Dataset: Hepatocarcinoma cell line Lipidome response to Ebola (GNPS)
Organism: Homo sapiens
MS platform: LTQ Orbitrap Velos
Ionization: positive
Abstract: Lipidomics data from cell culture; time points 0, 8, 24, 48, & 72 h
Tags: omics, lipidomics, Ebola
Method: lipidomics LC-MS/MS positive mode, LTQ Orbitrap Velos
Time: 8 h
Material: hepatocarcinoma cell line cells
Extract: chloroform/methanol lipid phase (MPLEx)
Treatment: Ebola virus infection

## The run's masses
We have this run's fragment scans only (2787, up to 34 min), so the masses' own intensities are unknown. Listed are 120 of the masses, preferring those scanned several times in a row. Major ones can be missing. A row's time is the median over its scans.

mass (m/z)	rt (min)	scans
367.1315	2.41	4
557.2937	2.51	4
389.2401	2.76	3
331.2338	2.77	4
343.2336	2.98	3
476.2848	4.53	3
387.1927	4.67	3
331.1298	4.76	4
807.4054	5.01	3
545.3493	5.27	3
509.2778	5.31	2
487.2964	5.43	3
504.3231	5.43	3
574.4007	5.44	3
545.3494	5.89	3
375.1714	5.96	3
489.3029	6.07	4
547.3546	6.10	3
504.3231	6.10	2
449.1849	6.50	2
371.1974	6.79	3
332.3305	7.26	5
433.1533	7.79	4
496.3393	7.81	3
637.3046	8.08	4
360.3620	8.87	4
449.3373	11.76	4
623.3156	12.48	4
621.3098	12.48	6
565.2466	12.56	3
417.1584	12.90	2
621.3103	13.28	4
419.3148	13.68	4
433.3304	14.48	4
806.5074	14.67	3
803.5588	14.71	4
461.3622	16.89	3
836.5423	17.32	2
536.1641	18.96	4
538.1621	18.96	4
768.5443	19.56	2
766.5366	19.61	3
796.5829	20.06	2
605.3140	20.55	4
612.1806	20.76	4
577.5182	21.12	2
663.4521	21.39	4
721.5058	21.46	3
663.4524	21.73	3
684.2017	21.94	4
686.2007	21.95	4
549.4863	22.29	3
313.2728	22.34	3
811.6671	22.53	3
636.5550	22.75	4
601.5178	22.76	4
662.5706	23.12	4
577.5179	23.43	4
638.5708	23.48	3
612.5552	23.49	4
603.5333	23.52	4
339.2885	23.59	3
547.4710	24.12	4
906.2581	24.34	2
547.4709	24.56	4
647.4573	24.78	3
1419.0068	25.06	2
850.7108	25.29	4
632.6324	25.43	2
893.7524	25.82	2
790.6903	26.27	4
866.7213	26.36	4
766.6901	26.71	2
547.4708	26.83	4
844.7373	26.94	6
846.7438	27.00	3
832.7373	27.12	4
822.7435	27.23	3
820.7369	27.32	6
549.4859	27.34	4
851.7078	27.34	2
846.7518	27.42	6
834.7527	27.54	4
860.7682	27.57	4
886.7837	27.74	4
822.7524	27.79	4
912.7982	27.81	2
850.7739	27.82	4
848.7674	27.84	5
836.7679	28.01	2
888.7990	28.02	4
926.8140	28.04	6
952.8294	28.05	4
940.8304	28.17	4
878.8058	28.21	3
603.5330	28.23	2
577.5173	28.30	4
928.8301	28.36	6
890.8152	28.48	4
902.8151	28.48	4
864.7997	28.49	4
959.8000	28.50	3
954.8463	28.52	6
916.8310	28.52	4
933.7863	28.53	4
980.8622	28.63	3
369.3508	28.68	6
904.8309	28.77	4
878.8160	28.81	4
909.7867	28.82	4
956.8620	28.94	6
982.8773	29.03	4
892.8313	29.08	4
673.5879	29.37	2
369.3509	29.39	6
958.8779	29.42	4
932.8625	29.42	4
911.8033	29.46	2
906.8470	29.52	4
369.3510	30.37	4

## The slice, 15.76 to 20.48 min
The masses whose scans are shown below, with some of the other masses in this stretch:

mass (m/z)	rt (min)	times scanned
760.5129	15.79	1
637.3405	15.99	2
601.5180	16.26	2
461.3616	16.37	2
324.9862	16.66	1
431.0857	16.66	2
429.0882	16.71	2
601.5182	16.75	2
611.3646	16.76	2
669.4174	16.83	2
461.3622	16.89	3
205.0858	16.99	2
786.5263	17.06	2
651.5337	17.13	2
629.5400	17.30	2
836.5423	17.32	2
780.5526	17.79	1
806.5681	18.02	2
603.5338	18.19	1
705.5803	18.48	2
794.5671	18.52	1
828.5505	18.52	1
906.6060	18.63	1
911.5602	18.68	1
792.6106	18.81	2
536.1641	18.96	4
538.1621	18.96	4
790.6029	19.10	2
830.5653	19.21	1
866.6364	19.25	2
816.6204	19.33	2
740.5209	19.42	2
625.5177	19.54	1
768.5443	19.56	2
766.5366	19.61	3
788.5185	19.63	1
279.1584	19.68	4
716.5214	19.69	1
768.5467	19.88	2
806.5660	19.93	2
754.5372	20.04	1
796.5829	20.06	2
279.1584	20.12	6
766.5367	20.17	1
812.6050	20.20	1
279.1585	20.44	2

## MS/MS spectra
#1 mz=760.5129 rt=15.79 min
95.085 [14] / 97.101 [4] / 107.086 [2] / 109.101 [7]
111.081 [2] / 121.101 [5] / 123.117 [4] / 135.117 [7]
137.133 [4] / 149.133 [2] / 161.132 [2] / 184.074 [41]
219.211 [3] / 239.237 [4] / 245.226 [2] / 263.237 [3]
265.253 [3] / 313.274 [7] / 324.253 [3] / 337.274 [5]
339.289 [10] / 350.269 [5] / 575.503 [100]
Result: Fragments are those of a phosphatidylserine. Mass fits PS 34:2, C40H74NO10P, as [M+H]+. Only the total of carbons and double bonds is known.
Assigned peaks: 95.085 = C7H11+; 97.101 = C7H13+; 109.101 = C8H13+; 121.101 = C9H13+; 135.117 = C10H15+; 239.237 = C16H31O+; 313.274 = C19H37O3+; 337.274 = C21H37O3+; 339.289 = C21H39O3+; 350.269 = C21H36NO3+; 575.503 = C37H67O4+

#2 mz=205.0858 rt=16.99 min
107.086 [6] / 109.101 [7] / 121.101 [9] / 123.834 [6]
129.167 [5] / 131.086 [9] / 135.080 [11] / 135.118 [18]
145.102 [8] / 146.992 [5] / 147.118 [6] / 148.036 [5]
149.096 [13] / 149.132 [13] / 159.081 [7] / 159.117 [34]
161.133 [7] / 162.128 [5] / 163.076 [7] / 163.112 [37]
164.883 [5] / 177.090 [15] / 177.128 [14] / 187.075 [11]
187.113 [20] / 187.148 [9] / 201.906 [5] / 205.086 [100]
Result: Best ion formula, uncertain: C12H13O3+. The call may need more than this one scan.

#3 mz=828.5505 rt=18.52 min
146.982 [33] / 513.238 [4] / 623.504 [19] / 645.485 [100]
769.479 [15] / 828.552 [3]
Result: Ion C46H80NNaO8P+, likely [M+Na]+ of C46H80NO8P; structure open. Confidence 0.98.
Assigned peaks: 146.982 = C2H5NaO4P+; 623.504 = C41H67O4+; 769.479 = C43H71NaO8P+ (loss of C3H9N); 828.552 = precursor

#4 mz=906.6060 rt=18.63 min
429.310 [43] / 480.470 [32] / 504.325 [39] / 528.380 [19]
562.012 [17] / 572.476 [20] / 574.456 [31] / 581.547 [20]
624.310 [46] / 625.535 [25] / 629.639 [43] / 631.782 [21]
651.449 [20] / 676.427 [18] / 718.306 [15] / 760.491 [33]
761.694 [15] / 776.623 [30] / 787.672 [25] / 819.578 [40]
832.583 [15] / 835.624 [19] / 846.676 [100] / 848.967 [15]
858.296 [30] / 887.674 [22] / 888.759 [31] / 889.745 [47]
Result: Best ion formula, uncertain: C47H89NO13P+. This scan alone may not settle the call.

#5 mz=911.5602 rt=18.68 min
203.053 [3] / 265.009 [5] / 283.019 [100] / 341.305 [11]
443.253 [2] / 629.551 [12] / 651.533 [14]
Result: Lipid PI 38:3 (C47H85O13P, [M+Na]+); chains and positions are not fixed. Confidence 0.96.
Assigned peaks: 265.009 = C6H11NaO8P+; 283.019 = C6H13NaO9P+; 341.305 = C21H41O3+; 629.551 = C41H73O4+

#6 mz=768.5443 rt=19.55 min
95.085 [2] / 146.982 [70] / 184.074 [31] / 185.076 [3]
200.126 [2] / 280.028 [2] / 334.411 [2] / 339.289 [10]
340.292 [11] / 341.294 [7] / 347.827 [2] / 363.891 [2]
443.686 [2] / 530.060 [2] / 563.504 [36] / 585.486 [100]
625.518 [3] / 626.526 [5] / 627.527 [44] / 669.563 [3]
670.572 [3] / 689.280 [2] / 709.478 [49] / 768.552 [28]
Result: Best ion formula, uncertain: C43H77NO8P+. What was isolated is the M+2 isotope of that ion. Confidence 0.72.

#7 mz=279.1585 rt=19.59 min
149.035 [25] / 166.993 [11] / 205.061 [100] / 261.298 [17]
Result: Composition C16H23O4+; not identified further. This scan alone may not settle the call. Much of the strong signal is not assigned to this ion.

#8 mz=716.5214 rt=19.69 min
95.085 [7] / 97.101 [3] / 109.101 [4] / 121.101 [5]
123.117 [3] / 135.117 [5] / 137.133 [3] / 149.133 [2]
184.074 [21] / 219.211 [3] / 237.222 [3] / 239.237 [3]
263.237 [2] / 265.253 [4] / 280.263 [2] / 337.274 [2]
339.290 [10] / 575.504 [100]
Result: Composition C39H75NO8P+; not identified further. Confidence 1.00.
Assigned peaks: 95.085 = C7H11+; 109.101 = C8H13+; 121.101 = C9H13+; 135.117 = C10H15+; 184.074 = C5H15NO4P+; 265.253 = C18H33O+; 339.290 = C21H39O3+; 575.504 = C37H67O4+

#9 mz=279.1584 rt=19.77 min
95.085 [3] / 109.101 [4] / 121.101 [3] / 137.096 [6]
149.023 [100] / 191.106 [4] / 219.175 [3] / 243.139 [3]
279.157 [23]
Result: [M+H]+ of C16H22O4; a weak lead is Dibutyl phthalate, CCCCOC(=O)c1ccccc1C(=O)OCCCC or something close to it. Confidence 0.51.
Assigned peaks: 109.101 = C8H13+; 137.096 = C9H13O+; 149.023 = C8H5O3+; 279.157 = precursor

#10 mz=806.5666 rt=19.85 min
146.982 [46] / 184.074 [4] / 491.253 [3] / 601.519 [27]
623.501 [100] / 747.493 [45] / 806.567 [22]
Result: Best ion formula, uncertain: C44H82NNaO8P+. This scan alone may not settle the call. Confidence 0.73.
Assigned peaks: 146.982 = C2H5NaO4P+; 747.493 = C41H73NaO8P+ (loss of C3H9N); 806.567 = precursor

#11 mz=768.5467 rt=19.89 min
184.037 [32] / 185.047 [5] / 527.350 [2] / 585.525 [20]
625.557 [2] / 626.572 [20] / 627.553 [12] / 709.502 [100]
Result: Best ion formula, uncertain: C41H80NNaO8P+. This scan alone may not settle the call. Confidence 0.60.
Assigned peaks: 585.525 = C39H69O3+; 626.572 = C38H76NO5+

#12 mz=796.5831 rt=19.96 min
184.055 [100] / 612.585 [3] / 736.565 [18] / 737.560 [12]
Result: Best ion formula, uncertain: C45H83NO8P+. This scan alone may not settle the call. Much of the strong signal is not assigned to this ion.

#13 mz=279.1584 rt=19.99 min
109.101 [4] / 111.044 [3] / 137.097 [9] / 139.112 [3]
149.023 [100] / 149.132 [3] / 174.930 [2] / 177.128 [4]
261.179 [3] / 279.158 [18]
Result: [M+H]+ of C16H22O4; a weak lead is Dibutyl phthalate, CCCCOC(=O)c1ccccc1C(=O)OCCCC or something close to it. Confidence 0.51.
Assigned peaks: 109.101 = C8H13+; 137.097 = C9H13O+; 149.023 = C8H5O3+; 279.158 = precursor

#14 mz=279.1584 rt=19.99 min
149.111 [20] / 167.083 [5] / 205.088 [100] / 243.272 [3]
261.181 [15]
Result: Composition C16H23O4+; not identified further. This scan alone may not settle the call. Much of the strong signal is not assigned to this ion.

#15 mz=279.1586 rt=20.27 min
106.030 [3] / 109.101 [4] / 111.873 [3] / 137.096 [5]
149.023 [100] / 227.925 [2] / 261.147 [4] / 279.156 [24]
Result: [M+H]+ of C16H22O4; a weak lead is Dibutyl phthalate, CCCCOC(=O)c1ccccc1C(=O)OCCCC or something close to it. Confidence 0.51.
Assigned peaks: 109.101 = C8H13+; 137.096 = C9H13O+; 149.023 = C8H5O3+

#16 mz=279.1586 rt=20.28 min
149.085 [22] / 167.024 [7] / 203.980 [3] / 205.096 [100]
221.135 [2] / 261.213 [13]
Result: Composition C16H23O4+; not identified further. This scan alone may not settle the call. Much of the strong signal is not assigned to this ion.

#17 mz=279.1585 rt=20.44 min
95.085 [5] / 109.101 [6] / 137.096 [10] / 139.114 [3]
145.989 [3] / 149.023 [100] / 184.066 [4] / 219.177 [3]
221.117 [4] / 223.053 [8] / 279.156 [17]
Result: [M+H]+ of C16H22O4; a weak lead is Dibutyl phthalate, CCCCOC(=O)c1ccccc1C(=O)OCCCC or something close to it. Confidence 0.50.
Assigned peaks: 95.085 = C7H11+; 109.101 = C8H13+; 137.096 = C9H13O+; 149.023 = C8H5O3+; 221.117 = C13H17O3+ (loss of C3H6O); 279.156 = precursor

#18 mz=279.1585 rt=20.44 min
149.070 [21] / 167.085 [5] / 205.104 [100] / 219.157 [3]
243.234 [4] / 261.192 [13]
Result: Composition C16H23O4+; not identified further. This scan alone may not settle the call. Much of the strong signal is not assigned to this ion.

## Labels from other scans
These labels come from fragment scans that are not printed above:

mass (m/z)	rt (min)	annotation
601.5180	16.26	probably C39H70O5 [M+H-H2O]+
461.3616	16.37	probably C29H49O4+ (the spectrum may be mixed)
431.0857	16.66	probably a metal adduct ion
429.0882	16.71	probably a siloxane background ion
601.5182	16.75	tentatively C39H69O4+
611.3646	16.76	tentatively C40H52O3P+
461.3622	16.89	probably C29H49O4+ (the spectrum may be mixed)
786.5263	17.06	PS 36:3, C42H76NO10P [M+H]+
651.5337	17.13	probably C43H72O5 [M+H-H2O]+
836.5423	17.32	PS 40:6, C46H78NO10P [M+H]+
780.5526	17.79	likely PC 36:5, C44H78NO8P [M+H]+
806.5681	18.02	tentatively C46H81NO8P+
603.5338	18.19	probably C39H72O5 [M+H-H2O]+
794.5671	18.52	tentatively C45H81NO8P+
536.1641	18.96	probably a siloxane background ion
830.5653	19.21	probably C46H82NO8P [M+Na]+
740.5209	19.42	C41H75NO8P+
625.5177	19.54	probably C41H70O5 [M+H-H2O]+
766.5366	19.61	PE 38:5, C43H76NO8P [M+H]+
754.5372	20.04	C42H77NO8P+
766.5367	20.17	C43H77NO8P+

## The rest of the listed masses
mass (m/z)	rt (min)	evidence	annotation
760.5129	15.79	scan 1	PS 34:2, C40H74NO10P [M+H]+
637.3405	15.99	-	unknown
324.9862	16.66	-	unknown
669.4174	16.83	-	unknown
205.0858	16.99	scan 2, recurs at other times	tentatively C12H13O3+ (perhaps background, or a peak's tail)
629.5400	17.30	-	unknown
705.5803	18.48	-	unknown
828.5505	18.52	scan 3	probably C46H80NO8P [M+Na]+
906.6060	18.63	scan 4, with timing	probably [M+NH4]+ of the molecule that gives 911.5602 (PI 38:3)
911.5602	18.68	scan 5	PI 38:3, C47H85O13P [M+Na]+
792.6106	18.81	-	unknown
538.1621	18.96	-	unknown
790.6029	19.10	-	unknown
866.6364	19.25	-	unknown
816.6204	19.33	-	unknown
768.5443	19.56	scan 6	perhaps an isotope peak of C43H77NO8P+
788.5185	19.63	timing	probably [M+Na]+ of the molecule that gives 766.5366 (PE 38:5)
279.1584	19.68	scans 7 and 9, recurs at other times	tentatively Dibutyl phthalate or an isomer, C16H22O4 [M+H]+, usually a lab contaminant (perhaps background, or a peak's tail)
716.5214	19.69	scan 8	C39H75NO8P+
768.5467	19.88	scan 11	tentatively C41H80NNaO8P+
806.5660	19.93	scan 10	tentatively C44H82NNaO8P+
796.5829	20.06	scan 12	tentatively C45H83NO8P+ (the spectrum may be mixed)
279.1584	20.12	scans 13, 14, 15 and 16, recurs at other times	tentatively Dibutyl phthalate or an isomer, C16H22O4 [M+H]+, usually a lab contaminant (perhaps background, or a peak's tail)
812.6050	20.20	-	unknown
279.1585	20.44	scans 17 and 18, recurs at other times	tentatively Dibutyl phthalate or an isomer, C16H22O4 [M+H]+, usually a lab contaminant (perhaps background, or a peak's tail)

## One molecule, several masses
- At 18.68 min, 2 masses probably come from one molecule, PI 38:3 (C47H85O13P): 911.5602 [M+Na]+ and 906.6060 [M+NH4]+.
- At 19.61 min, 2 masses probably come from one molecule, PE 38:5 (C43H76NO8P): 766.5366 [M+H]+ and 788.5185 [M+Na]+.